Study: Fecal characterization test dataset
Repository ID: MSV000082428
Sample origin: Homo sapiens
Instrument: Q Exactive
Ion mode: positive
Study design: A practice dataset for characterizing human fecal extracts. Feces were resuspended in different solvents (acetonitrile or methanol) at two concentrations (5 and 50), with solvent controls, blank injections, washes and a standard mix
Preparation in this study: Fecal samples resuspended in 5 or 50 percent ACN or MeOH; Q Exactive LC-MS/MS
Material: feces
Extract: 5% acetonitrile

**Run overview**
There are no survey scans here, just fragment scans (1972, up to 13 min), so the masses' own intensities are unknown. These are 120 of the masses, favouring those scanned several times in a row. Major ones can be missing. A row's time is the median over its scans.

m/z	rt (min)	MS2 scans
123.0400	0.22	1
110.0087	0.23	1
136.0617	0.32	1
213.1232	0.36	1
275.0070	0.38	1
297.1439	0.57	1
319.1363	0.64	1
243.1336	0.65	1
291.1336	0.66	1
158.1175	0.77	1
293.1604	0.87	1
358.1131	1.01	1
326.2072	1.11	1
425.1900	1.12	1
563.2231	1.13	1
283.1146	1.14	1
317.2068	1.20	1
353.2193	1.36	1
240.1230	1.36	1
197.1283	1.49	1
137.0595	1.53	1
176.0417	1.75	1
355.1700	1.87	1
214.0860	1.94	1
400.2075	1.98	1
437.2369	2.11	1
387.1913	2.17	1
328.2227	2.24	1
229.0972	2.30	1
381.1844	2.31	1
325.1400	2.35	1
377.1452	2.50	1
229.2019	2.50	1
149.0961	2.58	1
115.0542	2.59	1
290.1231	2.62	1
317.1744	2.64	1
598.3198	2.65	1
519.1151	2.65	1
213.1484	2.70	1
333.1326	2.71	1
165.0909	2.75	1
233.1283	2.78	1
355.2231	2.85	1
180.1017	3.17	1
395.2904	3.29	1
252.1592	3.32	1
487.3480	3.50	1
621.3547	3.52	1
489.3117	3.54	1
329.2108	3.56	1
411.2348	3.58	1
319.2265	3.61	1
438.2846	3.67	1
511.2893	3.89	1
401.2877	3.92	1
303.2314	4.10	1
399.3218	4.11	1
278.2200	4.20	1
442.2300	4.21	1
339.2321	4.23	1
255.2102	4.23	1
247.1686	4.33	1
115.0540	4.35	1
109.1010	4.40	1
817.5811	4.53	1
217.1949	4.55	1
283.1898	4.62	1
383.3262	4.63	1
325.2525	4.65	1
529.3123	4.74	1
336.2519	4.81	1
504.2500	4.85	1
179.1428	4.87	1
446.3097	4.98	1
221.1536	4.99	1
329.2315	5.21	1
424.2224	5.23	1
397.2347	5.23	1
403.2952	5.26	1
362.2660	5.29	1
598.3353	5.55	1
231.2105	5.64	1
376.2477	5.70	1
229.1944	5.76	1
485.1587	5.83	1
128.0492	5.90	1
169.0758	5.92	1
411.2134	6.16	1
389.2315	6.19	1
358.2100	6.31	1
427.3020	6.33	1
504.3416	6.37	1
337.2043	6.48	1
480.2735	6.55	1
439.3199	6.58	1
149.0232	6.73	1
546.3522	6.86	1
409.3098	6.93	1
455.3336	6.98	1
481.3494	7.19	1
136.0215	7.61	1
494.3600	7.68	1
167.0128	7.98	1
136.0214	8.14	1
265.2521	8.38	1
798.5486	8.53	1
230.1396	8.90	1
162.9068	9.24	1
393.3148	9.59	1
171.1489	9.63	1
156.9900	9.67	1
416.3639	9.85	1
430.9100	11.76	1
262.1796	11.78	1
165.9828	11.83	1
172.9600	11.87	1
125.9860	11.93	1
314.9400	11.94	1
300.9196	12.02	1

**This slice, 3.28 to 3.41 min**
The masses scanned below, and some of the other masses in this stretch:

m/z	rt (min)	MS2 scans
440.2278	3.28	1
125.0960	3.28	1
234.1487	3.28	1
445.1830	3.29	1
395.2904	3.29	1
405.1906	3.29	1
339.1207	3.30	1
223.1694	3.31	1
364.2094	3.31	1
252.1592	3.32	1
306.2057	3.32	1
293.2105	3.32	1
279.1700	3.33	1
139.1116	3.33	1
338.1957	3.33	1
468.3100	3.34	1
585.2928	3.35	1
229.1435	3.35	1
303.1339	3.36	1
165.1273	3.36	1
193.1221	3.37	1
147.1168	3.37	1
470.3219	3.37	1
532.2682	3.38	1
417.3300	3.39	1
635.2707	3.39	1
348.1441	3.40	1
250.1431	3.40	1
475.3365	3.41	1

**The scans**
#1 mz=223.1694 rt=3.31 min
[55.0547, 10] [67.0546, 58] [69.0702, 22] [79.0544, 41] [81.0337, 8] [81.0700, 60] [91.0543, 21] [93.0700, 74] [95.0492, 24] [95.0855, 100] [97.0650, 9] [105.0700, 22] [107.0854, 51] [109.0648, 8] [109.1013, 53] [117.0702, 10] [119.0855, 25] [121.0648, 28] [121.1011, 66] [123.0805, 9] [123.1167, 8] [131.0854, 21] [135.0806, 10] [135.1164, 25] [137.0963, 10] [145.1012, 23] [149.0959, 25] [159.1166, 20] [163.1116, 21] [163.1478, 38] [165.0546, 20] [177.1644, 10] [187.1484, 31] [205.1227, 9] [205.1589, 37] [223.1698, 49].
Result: Ion formula C14H23O2+; adduct and structure open. Estimated probability 1.00.
Annotated peaks: 223.1698 = precursor | 205.1589 = C14H21O+ (H2O lost) | 187.1484 = C14H19+ (2 H2O lost) | 177.1644 = C13H21+ (CH2O2 lost) | 163.1478 = C12H19+ (C2H4O2 lost) | 163.1116 = C11H15O+ (C3H8O lost) | 159.1166 = C12H15+ | 149.0959 = C10H13O+ (C4H10O lost) | 145.1012 = C11H13+ | 137.0963 = C9H13O+ (C5H10O lost) | 135.1164 = C10H15+ (C4H8O2 lost) | 135.0806 = C9H11O+ (C5H12O lost) | 123.1167 = C9H15+ (C5H8O2 lost) | 123.0805 = C8H11O+ (C6H12O lost) | 121.1011 = C9H13+ (C5H10O2 lost) | 121.0648 = C8H9O+ (C6H14O lost) | 119.0855 = C9H11+ (C5H12O2 lost) | 117.0702 = C9H9+ | 109.1013 = C8H13+ (C6H10O2 lost) | 109.0648 = C7H9O+ (C7H14O lost) | 107.0854 = C8H11+ (C6H12O2 lost) | 105.0700 = C8H9+ (C6H14O2 lost) | 97.0650 = C6H9O+ (C8H14O lost) | 95.0855 = C7H11+ (C7H12O2 lost) | 95.0492 = C6H7O+ (C8H16O lost) | 93.0700 = C7H9+ (C7H14O2 lost) | 91.0543 = C7H7+ (C7H16O2 lost) | 81.0700 = C6H9+ (C8H14O2 lost) | 81.0337 = C5H5O+ (C9H18O lost) | 79.0544 = C6H7+ (C8H16O2 lost) | 69.0702 = C5H9+ (C9H14O2 lost) | 67.0546 = C5H7+ (C9H16O2 lost) | 55.0547 = C4H7+ (C10H16O2 lost)

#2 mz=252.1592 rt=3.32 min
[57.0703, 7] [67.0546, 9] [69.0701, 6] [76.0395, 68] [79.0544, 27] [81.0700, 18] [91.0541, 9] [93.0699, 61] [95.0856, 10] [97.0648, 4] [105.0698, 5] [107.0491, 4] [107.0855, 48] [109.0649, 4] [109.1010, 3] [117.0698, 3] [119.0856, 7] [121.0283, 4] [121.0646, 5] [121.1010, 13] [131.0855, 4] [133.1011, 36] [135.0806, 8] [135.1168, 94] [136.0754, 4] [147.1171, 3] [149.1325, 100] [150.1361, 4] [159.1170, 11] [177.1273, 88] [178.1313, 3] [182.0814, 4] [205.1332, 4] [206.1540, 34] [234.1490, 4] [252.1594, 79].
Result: Ion formula C14H22NO3+; adduct and structure open. Estimated probability 0.99. Likely class: Carboxylic acids and derivatives.
Annotated peaks: 252.1594 = precursor | 206.1540 = C13H20NO+ (CH2O2 lost) | 182.0814 = C9H12NO3+ (C5H10 lost) | 177.1273 = C12H17O+ (C2H5NO2 lost) | 159.1170 = C12H15+ (C2H7NO3 lost) | 149.1325 = C11H17+ (C3H5NO3 lost) | 136.0754 = C8H10NO+ (C6H12O2 lost) | 135.1168 = C10H15+ (C4H7NO3 lost) | 135.0806 = C9H11O+ (C5H11NO2 lost) | 133.1011 = C10H13+ (C4H9NO3 lost) | 131.0855 = C10H11+ (C4H11NO3 lost) | 121.1010 = C9H13+ (C5H9NO3 lost) | 121.0646 = C8H9O+ (C6H13NO2 lost) | 119.0856 = C9H11+ (C5H11NO3 lost) | 109.0649 = C7H9O+ (C7H13NO2 lost) | 107.0855 = C8H11+ (C6H11NO3 lost) | 107.0491 = C7H7O+ (C7H15NO2 lost) | 105.0698 = C8H9+ (C6H13NO3 lost) | 95.0856 = C7H11+ (C7H11NO3 lost) | 93.0699 = C7H9+ (C7H13NO3 lost) | 91.0541 = C7H7+ (C7H15NO3 lost) | 81.0700 = C6H9+ (C8H13NO3 lost) | 79.0544 = C6H7+ (C8H15NO3 lost) | 76.0395 = C2H6NO2+ (C12H16O lost) | 69.0701 = C5H9+ (C9H13NO3 lost) | 67.0546 = C5H7+ (C9H15NO3 lost) | 57.0703 = C4H9+ (C10H13NO3 lost)

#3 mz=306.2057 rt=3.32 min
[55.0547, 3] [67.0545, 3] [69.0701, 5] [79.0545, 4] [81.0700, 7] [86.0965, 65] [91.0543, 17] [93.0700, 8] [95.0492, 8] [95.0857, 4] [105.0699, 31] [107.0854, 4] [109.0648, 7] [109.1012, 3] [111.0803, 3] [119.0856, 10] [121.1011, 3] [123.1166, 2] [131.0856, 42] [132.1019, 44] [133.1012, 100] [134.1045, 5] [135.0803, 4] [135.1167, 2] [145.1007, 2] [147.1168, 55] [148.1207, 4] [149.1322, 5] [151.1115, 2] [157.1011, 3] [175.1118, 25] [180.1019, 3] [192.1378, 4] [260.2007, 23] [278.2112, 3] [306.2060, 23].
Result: Ion formula C18H28NO3+; adduct and structure open. Estimated probability 1.00. Likely class: Carboxylic acids and derivatives.
Annotated peaks: 306.2060 = precursor | 260.2007 = C17H26NO+ (CH2O2 lost) | 192.1378 = C12H18NO+ (C6H10O2 lost) | 175.1118 = C12H15O+ (C6H13NO2 lost) | 149.1322 = C11H17+ (C7H11NO3 lost) | 147.1168 = C11H15+ (C7H13NO3 lost) | 133.1012 = C10H13+ (C8H15NO3 lost) | 132.1019 = C6H14NO2+ (C12H14O lost) | 131.0856 = C10H11+ (C8H17NO3 lost) | 119.0856 = C9H11+ (C9H17NO3 lost) | 109.0648 = C7H9O+ (C11H19NO2 lost) | 107.0854 = C8H11+ (C10H17NO3 lost) | 105.0699 = C8H9+ | 95.0492 = C6H7O+ | 93.0700 = C7H9+ | 91.0543 = C7H7+ | 86.0965 = C5H12N+ | 81.0700 = C6H9+ | 69.0701 = C5H9+

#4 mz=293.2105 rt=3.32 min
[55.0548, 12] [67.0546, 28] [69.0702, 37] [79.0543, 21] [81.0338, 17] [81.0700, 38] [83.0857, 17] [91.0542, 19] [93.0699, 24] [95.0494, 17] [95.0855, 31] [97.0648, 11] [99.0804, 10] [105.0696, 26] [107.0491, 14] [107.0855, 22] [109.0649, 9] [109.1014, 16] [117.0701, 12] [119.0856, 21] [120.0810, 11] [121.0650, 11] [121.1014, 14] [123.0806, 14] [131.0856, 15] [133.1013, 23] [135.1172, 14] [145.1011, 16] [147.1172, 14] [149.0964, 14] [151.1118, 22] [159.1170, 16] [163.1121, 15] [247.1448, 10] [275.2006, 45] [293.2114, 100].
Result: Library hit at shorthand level: FA 18:2;O3 | C18H32O5 | [M+H-2H2O]+. Only the carbons, unsaturation and extra oxygens of the chain are known. Compound class: fatty acid.
Annotated peaks: 293.2114 = precursor | 275.2006 = C18H27O2+ (H2O lost) | 163.1121 = C11H15O+ (C7H14O2 lost) | 159.1170 = C12H15+ (C6H14O3 lost) | 151.1118 = C10H15O+ (C8H14O2 lost) | 149.0964 = C10H13O+ (C8H16O2 lost) | 147.1172 = C11H15+ (C7H14O3 lost) | 145.1011 = C11H13+ (C7H16O3 lost) | 135.1172 = C10H15+ (C8H14O3 lost) | 133.1013 = C10H13+ (C8H16O3 lost) | 131.0856 = C10H11+ (C8H18O3 lost) | 123.0806 = C8H11O+ (C10H18O2 lost) | 121.1014 = C9H13+ (C9H16O3 lost) | 121.0650 = C8H9O+ (C10H20O2 lost) | 119.0856 = C9H11+ (C9H18O3 lost) | 117.0701 = C9H9+ (C9H20O3 lost) | 109.1014 = C8H13+ (C10H16O3 lost) | 109.0649 = C7H9O+ (C11H20O2 lost) | 107.0855 = C8H11+ (C10H18O3 lost) | 107.0491 = C7H7O+ (C11H22O2 lost) | 105.0696 = C8H9+ (C10H20O3 lost) | 97.0648 = C6H9O+ (C12H20O2 lost) | 95.0855 = C7H11+ (C11H18O3 lost) | 95.0494 = C6H7O+ (C12H22O2 lost) | 93.0699 = C7H9+ | 91.0542 = C7H7+ | 83.0857 = C6H11+ | 81.0700 = C6H9+ | 79.0543 = C6H7+ | 69.0702 = C5H9+ | 67.0546 = C5H7+ | 55.0548 = C4H7+

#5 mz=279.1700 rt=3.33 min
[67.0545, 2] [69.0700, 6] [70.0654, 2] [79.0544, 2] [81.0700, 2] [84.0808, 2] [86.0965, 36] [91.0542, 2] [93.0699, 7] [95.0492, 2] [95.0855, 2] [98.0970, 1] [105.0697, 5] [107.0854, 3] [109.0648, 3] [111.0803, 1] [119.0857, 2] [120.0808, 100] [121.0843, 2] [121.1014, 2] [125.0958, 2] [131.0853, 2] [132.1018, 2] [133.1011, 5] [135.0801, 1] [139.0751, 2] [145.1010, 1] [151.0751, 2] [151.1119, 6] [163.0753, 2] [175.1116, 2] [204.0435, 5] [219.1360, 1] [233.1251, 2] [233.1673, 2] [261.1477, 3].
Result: [M+H]+ of C15H22N2O3; a weak lead is H-Leu-Phe-OH, CC(C)CC(N)C(=O)NC(Cc1ccccc1)C(=O)O or something close to it. Estimated probability 0.65. Likely class: Carboxylic acids and derivatives.
Annotated peaks: 151.1119 = C10H15O+ (C5H8N2O2 lost) | 133.1011 = C10H13+ (C5H10N2O3 lost) | 120.0808 = C8H10N+ (C7H13NO3 lost) | 105.0697 = C8H9+ (C7H14N2O3 lost) | 93.0699 = C7H9+ (C8H14N2O3 lost) | 86.0965 = C5H12N+ (C10H11NO3 lost) | 69.0700 = C5H9+
Possible structures for C15H22N2O3 [M+H]+ (probability): 0.30 H-Leu-Phe-OH, CC(C)CC(N)C(=O)NC(Cc1ccccc1)C(=O)O | 0.11 Phenylalanylisoleucine, CCC(C)C(NC(=O)C(N)Cc1ccccc1)C(=O)O | 0.08 H-Ile-Phe, CCC(C)C(N)C(=O)NC(Cc1ccccc1)C(=O)O | 0.03 H-Phe-Leu-OH, CC(C)CC(NC(=O)C(N)Cc1ccccc1)C(=O)O | 0.48 something else

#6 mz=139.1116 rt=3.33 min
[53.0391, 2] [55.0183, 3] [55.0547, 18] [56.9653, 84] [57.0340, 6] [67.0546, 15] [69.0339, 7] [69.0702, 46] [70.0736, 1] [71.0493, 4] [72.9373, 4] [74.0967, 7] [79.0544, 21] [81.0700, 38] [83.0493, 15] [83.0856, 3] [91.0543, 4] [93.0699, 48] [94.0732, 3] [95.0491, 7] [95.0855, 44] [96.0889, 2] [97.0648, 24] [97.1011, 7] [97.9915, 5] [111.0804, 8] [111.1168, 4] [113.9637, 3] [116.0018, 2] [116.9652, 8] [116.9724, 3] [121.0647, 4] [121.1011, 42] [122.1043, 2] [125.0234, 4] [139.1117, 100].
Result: Ion formula C9H15O+; adduct and structure open. Estimated probability 1.00.
Annotated peaks: 139.1117 = precursor | 121.1011 = C9H13+ (H2O lost) | 111.1168 = C8H15+ (CO lost) | 111.0804 = C7H11O+ (C2H4 lost) | 97.1011 = C7H13+ (C2H2O lost) | 97.0648 = C6H9O+ (C3H6 lost) | 95.0855 = C7H11+ (C2H4O lost) | 95.0491 = C6H7O+ (C3H8 lost) | 93.0699 = C7H9+ (C2H6O lost) | 91.0543 = C7H7+ | 83.0856 = C6H11+ (C3H4O lost) | 83.0493 = C5H7O+ (C4H8 lost) | 81.0700 = C6H9+ (C3H6O lost) | 79.0544 = C6H7+ (C3H8O lost) | 71.0493 = C4H7O+ (C5H8 lost) | 69.0702 = C5H9+ (C4H6O lost) | 69.0339 = C4H5O+ (C5H10 lost) | 67.0546 = C5H7+ (C4H8O lost) | 57.0340 = C3H5O+ (C6H10 lost) | 55.0547 = C4H7+ (C5H8O lost)
Possible structures (probability): 0.10 Trans,cis-2,6-Nonadienal, CCC=CCCC=CC=O as [M+H]+ | 0.05 4-Hydroxynonenal, CCCCCC(O)C=CC=O as [M+H-H2O]+ | 0.03 2-prop-2-enylcyclohexan-1-one, C=CCC1CCCCC1=O as [M+H]+ | 0.82 something else

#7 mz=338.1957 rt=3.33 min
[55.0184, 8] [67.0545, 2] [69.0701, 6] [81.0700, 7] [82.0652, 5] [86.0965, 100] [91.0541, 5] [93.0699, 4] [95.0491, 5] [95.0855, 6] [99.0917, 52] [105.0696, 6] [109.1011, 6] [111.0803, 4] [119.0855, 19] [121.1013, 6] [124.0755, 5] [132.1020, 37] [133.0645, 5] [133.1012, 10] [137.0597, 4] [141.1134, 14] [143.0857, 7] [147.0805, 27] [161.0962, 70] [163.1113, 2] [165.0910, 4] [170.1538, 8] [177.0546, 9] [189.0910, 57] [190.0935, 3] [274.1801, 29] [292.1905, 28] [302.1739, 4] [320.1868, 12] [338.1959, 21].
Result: Ion formula C18H28NO5+; adduct and structure open. Estimated probability 1.00. Likely class: Carboxylic acids and derivatives.
Annotated peaks: 338.1959 = precursor | 320.1868 = C18H26NO4+ (H2O lost) | 302.1739 = C18H24NO3+ (2 H2O lost) | 292.1905 = C17H26NO3+ (CH2O2 lost) | 274.1801 = C17H24NO2+ (CH2O2 + H2O lost) | 189.0910 = C12H13O2+ (C6H15NO3 lost) | 177.0546 = C10H9O3+ (C8H19NO2 lost) | 170.1538 = C10H20NO+ (C8H8O4 lost) | 161.0962 = C11H13O+ (C7H15NO4 lost) | 147.0805 = C10H11O+ (C8H17NO4 lost) | 143.0857 = C11H11+ (C7H17NO5 lost) | 133.1012 = C10H13+ | 133.0645 = C9H9O+ | 132.1020 = C6H14NO2+ | 124.0755 = C7H10NO+ | 121.1013 = C9H13+ | 119.0855 = C9H11+ | 109.1011 = C8H13+ | 105.0696 = C8H9+ | 95.0855 = C7H11+ | 95.0491 = C6H7O+ | 93.0699 = C7H9+ | 91.0541 = C7H7+ | 86.0965 = C5H12N+ | 82.0652 = C5H8N+ | 81.0700 = C6H9+ | 69.0701 = C5H9+ | 55.0184 = C3H3O+

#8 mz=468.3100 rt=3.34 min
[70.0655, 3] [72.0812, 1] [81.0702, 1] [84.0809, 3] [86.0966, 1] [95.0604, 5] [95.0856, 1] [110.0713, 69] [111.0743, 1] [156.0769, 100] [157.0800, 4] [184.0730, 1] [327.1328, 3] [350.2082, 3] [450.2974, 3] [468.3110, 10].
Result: By mass alone: 156.0769 C6H10N3O2+, 110.0713 C5H8N3+, 95.0604 C5H7N2+. Often a marker: 110.0713 (histidine immonium); isomers are possible.

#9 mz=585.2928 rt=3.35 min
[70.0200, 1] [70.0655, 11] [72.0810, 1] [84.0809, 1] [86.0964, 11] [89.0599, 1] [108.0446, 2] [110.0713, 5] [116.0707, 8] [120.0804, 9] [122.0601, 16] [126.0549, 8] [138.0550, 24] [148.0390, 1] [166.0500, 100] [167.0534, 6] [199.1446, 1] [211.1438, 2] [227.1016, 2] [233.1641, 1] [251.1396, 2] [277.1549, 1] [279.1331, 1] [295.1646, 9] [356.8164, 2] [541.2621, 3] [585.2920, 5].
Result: By mass alone: 138.0550 C7H8NO2+, 126.0549 C6H8NO2+, 122.0601 C7H8NO+, 120.0804 C8H10N+, 116.0707 C5H10NO2+, 86.0964 C5H12N+, 70.0655 C4H8N+.

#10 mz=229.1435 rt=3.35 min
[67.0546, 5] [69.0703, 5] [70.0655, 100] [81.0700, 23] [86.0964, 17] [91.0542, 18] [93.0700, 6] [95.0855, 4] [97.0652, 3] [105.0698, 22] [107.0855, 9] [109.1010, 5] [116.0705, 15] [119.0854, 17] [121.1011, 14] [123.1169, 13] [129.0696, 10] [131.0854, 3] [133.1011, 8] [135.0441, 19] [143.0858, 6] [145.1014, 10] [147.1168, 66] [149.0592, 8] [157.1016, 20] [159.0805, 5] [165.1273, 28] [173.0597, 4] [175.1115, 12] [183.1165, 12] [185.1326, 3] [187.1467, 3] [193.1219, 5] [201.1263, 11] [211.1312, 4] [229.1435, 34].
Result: Precursor loses 3 H2O to 175.1115, CH2O2 + H2O to 165.1273. By mass alone: 165.1273 C11H17O+, 123.1169 C9H15+, 121.1011 C9H13+, 107.0855 C8H11+, 93.0700 C7H9+, 86.0964 C5H12N+, 81.0700 C6H9+, 70.0655 C4H8N+, 69.0703 C5H9+. Often a marker: 86.0964 (leucine or isoleucine immonium), 70.0655 (proline immonium); isomers are possible.

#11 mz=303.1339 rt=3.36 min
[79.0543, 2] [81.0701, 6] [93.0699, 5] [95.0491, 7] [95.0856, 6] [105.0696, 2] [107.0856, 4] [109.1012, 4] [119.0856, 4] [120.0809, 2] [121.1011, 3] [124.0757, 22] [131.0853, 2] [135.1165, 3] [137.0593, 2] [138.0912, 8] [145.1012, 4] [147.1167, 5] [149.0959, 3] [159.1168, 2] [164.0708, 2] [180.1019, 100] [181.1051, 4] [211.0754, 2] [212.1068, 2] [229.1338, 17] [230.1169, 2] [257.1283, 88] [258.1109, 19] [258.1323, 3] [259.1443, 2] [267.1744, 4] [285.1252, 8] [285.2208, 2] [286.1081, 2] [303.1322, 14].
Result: Formula only (level 4): C16H18N2O4, [M+H]+.
Annotated peaks: 303.1322 = precursor | 257.1283 = C15H17N2O2+ (CH2O2 lost) | 229.1338 = C14H17N2O+ (C2H2O3 lost) | 180.1019 = C10H14NO2+ (C6H5NO2 lost) | 147.1167 = C11H15+ (C5H4N2O4 lost) | 138.0912 = C8H12NO+ (C8H7NO3 lost) | 124.0757 = C7H10NO+ (C9H9NO3 lost) | 109.1012 = C8H13+ (C8H6N2O4 lost) | 95.0856 = C7H11+ | 95.0491 = C6H7O+ | 93.0699 = C7H9+ | 81.0701 = C6H9+

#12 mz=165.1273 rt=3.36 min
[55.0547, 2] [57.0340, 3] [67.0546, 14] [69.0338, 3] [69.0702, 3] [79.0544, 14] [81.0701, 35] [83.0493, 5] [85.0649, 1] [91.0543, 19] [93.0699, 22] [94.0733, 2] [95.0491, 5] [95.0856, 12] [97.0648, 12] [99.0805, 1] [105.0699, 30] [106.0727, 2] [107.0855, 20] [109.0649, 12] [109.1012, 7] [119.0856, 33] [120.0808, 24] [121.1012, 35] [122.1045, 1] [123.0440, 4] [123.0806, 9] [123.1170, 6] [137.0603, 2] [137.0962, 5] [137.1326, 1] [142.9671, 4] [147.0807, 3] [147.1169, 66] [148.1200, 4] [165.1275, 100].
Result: The ion is best explained as C11H17O+.
Annotated peaks: 165.1275 = precursor | 147.1169 = C11H15+ (H2O lost) | 137.0962 = C9H13O+ (C2H4 lost) | 123.1170 = C9H15+ (C2H2O lost) | 123.0806 = C8H11O+ (C3H6 lost) | 121.1012 = C9H13+ (C2H4O lost) | 119.0856 = C9H11+ (C2H6O lost) | 109.1012 = C8H13+ (C3H4O lost) | 109.0649 = C7H9O+ (C4H8 lost) | 107.0855 = C8H11+ (C3H6O lost) | 105.0699 = C8H9+ (C3H8O lost) | 97.0648 = C6H9O+ (C5H8 lost) | 95.0856 = C7H11+ (C4H6O lost) | 95.0491 = C6H7O+ (C5H10 lost) | 93.0699 = C7H9+ (C4H8O lost) | 91.0543 = C7H7+ (C4H10O lost) | 83.0493 = C5H7O+ (C6H10 lost) | 81.0701 = C6H9+ (C5H8O lost) | 79.0544 = C6H7+ (C5H10O lost) | 69.0702 = C5H9+ (C6H8O lost) | 69.0338 = C4H5O+ (C7H12 lost) | 67.0546 = C5H7+ (C6H10O lost) | 57.0340 = C3H5O+ (C8H12 lost)

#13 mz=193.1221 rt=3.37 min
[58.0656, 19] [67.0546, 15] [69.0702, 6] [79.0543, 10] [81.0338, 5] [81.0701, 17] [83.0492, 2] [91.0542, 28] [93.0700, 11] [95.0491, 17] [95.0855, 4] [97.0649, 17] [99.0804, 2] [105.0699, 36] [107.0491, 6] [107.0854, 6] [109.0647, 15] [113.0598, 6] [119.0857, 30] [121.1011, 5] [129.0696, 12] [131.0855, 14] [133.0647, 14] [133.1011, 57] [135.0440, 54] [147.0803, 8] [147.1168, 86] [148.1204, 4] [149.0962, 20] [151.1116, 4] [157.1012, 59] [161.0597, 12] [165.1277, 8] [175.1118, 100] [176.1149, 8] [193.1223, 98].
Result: Ion formula C12H17O2+; adduct and structure open. Estimated probability 1.00.
Annotated peaks: 193.1223 = precursor | 175.1118 = C12H15O+ (H2O lost) | 165.1277 = C11H17O+ (CO lost) | 157.1012 = C12H13+ (2 H2O lost) | 149.0962 = C10H13O+ (C2H4O lost) | 147.1168 = C11H15+ (CH2O2 lost) | 147.0803 = C10H11O+ (C2H6O lost) | 135.0440 = C8H7O2+ (C4H10 lost) | 133.1011 = C10H13+ (C2H4O2 lost) | 133.0647 = C9H9O+ (C3H8O lost) | 131.0855 = C10H11+ (C2H6O2 lost) | 129.0696 = C10H9+ | 121.1011 = C9H13+ (C3H4O2 lost) | 119.0857 = C9H11+ (C3H6O2 lost) | 113.0598 = C6H9O2+ (C6H8 lost) | 109.0647 = C7H9O+ (C5H8O lost) | 107.0854 = C8H11+ (C4H6O2 lost) | 107.0491 = C7H7O+ (C5H10O lost) | 105.0699 = C8H9+ (C4H8O2 lost) | 97.0649 = C6H9O+ (C6H8O lost) | 95.0855 = C7H11+ (C5H6O2 lost) | 95.0491 = C6H7O+ (C6H10O lost) | 93.0700 = C7H9+ (C5H8O2 lost) | 91.0542 = C7H7+ (C5H10O2 lost) | 81.0701 = C6H9+ (C6H8O2 lost) | 81.0338 = C5H5O+ (C7H12O lost) | 79.0543 = C6H7+ (C6H10O2 lost) | 69.0702 = C5H9+ (C7H8O2 lost) | 67.0546 = C5H7+ (C7H10O2 lost)

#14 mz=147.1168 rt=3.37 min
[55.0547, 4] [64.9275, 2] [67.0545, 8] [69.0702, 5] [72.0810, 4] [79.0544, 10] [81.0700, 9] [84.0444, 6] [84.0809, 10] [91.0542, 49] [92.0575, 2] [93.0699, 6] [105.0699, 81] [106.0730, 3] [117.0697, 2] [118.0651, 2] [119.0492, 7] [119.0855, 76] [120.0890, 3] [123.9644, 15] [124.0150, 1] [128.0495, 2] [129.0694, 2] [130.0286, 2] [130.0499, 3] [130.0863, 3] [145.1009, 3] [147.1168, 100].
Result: Precursor loses C2H4 to 119.0855, C3H6 to 105.0699, C4H8 to 91.0542, C5H8 to 79.0544. By mass alone: 119.0855 C9H11+, 105.0699 C8H9+, 93.0699 C7H9+, 91.0542 C7H7+, 81.0700 C6H9+, 79.0544 C6H7+, 69.0702 C5H9+, 67.0545 C5H7+. Often a marker: 91.0542 (benzyl or tropylium); isomers are possible.

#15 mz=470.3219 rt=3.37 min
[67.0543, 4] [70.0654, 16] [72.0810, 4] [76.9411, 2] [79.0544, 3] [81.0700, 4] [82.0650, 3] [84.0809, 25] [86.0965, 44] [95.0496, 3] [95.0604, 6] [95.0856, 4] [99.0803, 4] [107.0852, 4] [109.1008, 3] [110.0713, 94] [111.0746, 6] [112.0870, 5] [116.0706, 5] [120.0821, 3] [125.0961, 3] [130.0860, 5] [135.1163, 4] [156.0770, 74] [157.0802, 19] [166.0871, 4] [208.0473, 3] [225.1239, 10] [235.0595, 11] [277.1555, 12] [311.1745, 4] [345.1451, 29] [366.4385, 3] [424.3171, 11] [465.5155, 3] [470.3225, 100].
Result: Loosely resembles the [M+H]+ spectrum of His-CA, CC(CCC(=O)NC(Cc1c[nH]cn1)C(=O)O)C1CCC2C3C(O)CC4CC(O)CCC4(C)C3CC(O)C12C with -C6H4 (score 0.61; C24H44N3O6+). Formula candidates: C24H44N3O6+ 0.73. Top candidate: [M+H]+ of C24H43N3O6. Under C24H44N3O6+: fragment formulas: 424.3171 C23H42N3O4+, 235.0595 C12H11O5+, 225.1239 C11H17N2O3+, 156.0770 C6H10N3O2+, 130.0860 C6H12NO2+, 116.0706 C5H10NO2+, 112.0870 C5H10N3+, 110.0713 C5H8N3+, 99.0803 C6H11O+, 95.0856 C7H11+, 95.0604 C5H7N2+, 86.0965 C5H12N+, 84.0809 C5H10N+, 72.0810 C4H10N+, 70.0654 C4H8N+. Precursor loses CH2O2 to 424.3171.

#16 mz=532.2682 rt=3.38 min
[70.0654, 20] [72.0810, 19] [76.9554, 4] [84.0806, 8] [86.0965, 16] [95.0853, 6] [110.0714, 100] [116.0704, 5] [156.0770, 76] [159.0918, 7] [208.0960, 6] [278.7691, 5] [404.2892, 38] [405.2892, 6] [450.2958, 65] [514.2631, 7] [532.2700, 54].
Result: Formula candidates: C24H42N3O8S+ 0.39. By mass alone: 159.0918 C10H11N2+, 116.0704 C5H10NO2+, 110.0714 C5H8N3+, 95.0853 C7H11+, 86.0965 C5H12N+, 84.0806 C5H10N+, 72.0810 C4H10N+, 70.0654 C4H8N+. Often a marker: 110.0714 (histidine immonium), 86.0965 (leucine or isoleucine immonium), 70.0654 (proline immonium); isomers are possible.

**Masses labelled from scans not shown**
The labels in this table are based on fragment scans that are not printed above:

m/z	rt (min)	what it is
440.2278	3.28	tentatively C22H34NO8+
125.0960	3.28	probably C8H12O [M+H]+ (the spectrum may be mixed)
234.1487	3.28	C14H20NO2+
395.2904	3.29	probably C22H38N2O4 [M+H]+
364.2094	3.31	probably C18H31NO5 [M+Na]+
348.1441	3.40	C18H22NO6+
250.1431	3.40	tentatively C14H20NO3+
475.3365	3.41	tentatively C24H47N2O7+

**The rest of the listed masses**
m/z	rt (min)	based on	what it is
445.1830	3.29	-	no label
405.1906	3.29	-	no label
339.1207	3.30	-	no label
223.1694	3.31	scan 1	C14H23O2+
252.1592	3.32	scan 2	C14H22NO3+
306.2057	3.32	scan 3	C18H28NO3+
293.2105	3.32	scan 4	putatively FA 18:2;O3, C18H32O5 [M+H-2H2O]+
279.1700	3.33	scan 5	tentatively H-Leu-Phe-OH or an isomer, C15H22N2O3 [M+H]+
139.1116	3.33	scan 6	C9H15O+
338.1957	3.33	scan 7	C18H28NO5+
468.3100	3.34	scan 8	no label
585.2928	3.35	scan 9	no label
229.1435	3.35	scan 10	no label
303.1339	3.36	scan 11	probably C16H18N2O4 [M+H]+
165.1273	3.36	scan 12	C11H17O+
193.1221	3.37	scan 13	C12H17O2+
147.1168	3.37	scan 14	no label
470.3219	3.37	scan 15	no label
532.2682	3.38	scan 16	no label
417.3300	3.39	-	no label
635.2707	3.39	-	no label